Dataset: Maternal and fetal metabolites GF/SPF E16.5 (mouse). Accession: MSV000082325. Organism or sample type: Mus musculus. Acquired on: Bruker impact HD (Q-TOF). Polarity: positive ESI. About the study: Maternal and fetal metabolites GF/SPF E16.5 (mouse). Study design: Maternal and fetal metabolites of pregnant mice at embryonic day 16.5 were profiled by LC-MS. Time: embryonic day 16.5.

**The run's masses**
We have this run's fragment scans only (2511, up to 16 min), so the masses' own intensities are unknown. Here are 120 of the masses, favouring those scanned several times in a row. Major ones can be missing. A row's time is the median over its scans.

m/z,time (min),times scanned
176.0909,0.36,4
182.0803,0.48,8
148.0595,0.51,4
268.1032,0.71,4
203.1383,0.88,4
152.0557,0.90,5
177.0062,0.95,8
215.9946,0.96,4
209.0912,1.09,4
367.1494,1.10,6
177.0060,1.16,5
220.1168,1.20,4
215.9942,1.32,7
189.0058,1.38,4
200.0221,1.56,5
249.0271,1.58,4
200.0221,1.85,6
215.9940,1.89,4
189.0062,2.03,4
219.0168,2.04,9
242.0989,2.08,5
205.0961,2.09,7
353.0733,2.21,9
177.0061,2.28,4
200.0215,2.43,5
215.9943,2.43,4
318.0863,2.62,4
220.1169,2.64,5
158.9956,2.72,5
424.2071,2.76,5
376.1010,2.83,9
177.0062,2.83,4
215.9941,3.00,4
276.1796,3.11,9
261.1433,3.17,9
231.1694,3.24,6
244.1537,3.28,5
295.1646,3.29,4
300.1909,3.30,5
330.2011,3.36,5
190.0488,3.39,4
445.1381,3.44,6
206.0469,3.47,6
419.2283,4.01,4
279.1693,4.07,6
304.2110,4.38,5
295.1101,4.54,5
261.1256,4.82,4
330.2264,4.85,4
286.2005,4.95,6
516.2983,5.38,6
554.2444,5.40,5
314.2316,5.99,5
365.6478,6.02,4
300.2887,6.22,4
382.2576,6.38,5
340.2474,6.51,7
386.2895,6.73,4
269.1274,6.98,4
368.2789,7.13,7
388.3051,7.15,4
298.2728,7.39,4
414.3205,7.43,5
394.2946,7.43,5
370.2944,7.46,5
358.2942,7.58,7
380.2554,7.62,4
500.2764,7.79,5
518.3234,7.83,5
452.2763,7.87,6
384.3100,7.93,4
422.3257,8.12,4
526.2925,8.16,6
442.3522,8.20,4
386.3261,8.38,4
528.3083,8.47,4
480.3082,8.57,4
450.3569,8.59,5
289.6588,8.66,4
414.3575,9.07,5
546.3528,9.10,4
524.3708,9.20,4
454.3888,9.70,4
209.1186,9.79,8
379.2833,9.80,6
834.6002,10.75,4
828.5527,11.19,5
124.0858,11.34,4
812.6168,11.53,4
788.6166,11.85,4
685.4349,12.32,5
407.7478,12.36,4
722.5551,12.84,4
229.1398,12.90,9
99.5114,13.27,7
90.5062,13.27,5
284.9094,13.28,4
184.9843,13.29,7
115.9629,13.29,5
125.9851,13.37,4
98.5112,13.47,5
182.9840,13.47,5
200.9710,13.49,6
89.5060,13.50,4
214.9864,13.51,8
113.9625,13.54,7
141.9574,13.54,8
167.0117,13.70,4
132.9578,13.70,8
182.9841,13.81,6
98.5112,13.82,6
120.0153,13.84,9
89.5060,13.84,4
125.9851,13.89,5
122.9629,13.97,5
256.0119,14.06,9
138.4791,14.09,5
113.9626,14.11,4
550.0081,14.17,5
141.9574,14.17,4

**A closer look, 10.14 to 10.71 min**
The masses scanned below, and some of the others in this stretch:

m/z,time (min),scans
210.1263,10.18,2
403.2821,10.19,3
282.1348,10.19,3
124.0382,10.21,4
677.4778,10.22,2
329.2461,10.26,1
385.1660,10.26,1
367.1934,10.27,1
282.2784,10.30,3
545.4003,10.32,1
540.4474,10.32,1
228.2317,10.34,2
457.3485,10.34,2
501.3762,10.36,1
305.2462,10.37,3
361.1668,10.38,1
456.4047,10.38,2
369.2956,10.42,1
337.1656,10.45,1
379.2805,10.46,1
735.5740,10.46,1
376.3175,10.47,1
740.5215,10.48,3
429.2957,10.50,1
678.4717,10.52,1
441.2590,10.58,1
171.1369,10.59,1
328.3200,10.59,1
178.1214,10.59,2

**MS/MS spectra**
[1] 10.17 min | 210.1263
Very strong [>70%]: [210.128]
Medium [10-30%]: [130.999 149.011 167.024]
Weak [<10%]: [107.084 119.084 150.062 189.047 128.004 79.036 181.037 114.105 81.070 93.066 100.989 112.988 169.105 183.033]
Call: By mass alone: 81.070 C6H9+.

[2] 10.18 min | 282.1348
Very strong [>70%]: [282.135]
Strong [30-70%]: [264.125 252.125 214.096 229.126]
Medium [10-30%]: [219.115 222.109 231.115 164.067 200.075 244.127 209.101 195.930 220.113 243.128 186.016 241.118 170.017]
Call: Neutral losses: H2O to 264.125, CH2O to 252.125.

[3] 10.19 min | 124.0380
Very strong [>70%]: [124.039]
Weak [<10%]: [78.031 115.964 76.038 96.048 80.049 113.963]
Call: Tentative composition C6H6NO2+. This scan alone may not settle the call.

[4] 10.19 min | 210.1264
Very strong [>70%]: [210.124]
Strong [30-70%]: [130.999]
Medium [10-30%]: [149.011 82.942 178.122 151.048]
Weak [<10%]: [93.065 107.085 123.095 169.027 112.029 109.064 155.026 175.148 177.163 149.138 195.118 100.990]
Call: By mass alone: 107.085 C8H11+.

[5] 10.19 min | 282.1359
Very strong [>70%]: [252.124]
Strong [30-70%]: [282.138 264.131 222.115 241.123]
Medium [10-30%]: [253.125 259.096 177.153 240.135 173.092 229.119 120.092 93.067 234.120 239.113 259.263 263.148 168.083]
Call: Neutral losses: CH2O to 252.124, C2H4O2 to 222.115.

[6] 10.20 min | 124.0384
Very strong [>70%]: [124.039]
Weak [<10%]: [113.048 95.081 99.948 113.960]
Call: Tentative composition C6H6NO2+.

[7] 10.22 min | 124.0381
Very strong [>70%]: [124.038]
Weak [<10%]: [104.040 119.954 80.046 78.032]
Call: Tentative composition C6H6NO2+.

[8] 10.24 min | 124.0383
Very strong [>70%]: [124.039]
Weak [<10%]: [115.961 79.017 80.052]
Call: The ion is C6H6NO2+. This scan alone may not settle the call.

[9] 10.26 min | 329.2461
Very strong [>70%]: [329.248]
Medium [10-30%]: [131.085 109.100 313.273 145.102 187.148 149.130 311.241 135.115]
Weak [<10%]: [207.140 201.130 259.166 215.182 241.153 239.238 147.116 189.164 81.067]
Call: The ion is C22H33O2+.
Fragment ions:
m/z 109.100 C8H13+
m/z 131.085 C10H11+
m/z 135.115 C10H15+
m/z 145.102 C11H13+
m/z 147.116 C11H15+
m/z 187.148 C14H19+
m/z 189.164 C14H21+
m/z 259.166 C17H23O2+ (C5H10 lost)
m/z 329.248 precursor

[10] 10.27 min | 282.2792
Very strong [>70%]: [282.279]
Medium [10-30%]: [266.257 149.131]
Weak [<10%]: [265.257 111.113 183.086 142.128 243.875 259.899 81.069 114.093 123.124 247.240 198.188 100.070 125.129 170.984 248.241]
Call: Likely formula C18H35NO ([M+H]+, ion C18H36NO+).

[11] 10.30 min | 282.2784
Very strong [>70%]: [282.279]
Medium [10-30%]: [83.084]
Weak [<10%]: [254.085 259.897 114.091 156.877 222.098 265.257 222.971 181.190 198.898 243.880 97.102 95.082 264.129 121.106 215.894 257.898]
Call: Tentative composition C18H36NO+.

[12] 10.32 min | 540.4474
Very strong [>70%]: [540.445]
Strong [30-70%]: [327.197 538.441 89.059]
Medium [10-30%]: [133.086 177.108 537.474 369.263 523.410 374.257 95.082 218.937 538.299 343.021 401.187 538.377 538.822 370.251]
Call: Tentative composition C28H62NO8+. Much of the strong signal is not assigned to this ion.

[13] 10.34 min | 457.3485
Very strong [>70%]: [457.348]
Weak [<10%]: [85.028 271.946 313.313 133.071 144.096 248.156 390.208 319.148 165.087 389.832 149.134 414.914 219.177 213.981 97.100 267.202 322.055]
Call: By mass alone: 97.100 C7H13+, 85.028 C4H5O2+.

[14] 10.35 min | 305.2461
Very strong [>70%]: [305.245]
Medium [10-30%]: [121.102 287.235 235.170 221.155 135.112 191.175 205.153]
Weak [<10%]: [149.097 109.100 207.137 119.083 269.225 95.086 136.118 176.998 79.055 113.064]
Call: The ion is C20H33O2+.

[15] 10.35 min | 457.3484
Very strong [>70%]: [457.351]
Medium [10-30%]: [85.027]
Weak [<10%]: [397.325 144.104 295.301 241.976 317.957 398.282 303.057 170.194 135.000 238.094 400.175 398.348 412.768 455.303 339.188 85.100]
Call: Neutral losses: C2H4O2 to 397.325. By mass alone: 85.100 C6H13+.

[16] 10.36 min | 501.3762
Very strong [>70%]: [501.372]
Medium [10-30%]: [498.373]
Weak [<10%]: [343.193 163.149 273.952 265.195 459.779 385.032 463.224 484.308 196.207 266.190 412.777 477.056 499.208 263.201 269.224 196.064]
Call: Tentative composition C26H54NaO7+. Another ion of the same compound would help confirm this.

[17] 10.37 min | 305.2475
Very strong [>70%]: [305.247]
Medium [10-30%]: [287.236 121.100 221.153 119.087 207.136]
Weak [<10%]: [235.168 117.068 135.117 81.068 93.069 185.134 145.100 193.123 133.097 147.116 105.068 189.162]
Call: The ion is C20H33O2+.
Fragment ions:
m/z 81.068 C6H9+
m/z 93.069 C7H9+
m/z 105.068 C8H9+
m/z 117.068 C9H9+
m/z 121.100 C9H13+
m/z 135.117 C10H15+
m/z 145.100 C11H13+
m/z 147.116 C11H15+
m/z 189.162 C14H21+
m/z 207.136 C13H19O2+ (C7H14 lost)
m/z 221.153 C14H21O2+ (C6H12 lost)
m/z 235.168 C15H23O2+ (C5H10 lost)
m/z 287.236 C20H31O+ (H2O lost)
m/z 305.247 precursor

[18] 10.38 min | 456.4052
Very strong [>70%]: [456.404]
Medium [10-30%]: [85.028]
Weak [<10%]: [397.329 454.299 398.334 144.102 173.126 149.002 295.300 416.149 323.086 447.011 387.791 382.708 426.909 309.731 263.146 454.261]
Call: acylcarnitine; CAR 20:0; C27H53NO4; [M+H]+. Branching and the place of the chain on the backbone are not determined.
Fragment ions:
m/z 85.028 C4H5O2+
m/z 144.102 C7H14NO2+
m/z 295.300 C20H39O+
m/z 397.329 C24H45O4+ (C3H9N lost)
m/z 456.404 precursor

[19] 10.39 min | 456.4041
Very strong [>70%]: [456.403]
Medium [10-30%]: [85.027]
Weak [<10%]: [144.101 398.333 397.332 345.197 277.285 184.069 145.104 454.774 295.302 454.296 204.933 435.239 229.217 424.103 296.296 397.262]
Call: Fragments are those of a acylcarnitine. Mass fits CAR 20:0, C27H53NO4, as [M+H]+. The spectrum gives chain length, not branching or attachment site.
Fragment ions:
m/z 85.027 C4H5O2+
m/z 144.101 C7H14NO2+
m/z 277.285 C20H37+
m/z 397.332 C24H45O4+ (C3H9N lost)
m/z 456.403 precursor

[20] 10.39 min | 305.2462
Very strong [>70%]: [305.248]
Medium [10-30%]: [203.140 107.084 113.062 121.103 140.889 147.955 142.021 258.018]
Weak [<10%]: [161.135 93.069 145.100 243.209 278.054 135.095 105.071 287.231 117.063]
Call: The ion is C20H33O2+.

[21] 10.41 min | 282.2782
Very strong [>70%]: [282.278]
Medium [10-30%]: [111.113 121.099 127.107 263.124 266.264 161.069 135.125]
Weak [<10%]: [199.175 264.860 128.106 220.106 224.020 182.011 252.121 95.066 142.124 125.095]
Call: Not annotated.

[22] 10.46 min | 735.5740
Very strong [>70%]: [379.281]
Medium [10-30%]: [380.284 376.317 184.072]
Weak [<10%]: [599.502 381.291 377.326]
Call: The ion is C42H80NaO8+. Class: Glycerolipids.

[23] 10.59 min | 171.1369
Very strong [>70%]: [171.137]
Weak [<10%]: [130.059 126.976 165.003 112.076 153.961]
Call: Tentative composition C10H19O2+.

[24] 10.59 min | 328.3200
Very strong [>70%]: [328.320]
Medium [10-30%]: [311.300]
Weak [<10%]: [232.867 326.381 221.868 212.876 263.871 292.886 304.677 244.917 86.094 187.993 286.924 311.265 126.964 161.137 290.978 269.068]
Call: Tentative composition C20H42NO2+.

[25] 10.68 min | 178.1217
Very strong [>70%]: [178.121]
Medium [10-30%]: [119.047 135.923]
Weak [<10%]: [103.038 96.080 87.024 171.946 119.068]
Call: Tentative composition C11H16NO+.

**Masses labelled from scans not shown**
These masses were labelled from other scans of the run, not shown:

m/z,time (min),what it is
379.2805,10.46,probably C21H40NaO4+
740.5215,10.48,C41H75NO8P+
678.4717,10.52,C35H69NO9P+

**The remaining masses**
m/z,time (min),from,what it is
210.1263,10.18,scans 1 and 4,no label
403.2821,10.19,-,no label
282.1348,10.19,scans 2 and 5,no label
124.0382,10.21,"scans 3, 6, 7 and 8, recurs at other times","tentatively C6H6NO2+ (perhaps background, or a peak's tail)"
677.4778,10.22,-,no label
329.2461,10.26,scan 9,C22H33O2+
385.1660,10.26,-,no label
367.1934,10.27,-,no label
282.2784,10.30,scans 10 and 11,probably C18H35NO [M+H]+
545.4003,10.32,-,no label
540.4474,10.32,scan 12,tentatively C28H62NO8+ (the spectrum may be mixed)
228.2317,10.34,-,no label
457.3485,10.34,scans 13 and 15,no label
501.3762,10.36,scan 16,tentatively C26H54NaO7+
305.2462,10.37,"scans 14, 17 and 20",probably C20H33O2+
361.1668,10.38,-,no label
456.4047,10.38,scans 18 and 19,"CAR 20:0, C27H53NO4 [M+H]+"
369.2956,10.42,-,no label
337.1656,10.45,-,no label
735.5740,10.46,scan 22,C42H80NaO8+
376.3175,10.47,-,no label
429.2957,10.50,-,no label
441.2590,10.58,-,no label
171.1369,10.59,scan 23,tentatively C10H19O2+
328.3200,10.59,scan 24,tentatively C20H42NO2+
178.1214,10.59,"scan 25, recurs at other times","tentatively C11H16NO+ (perhaps background, or a peak's tail)"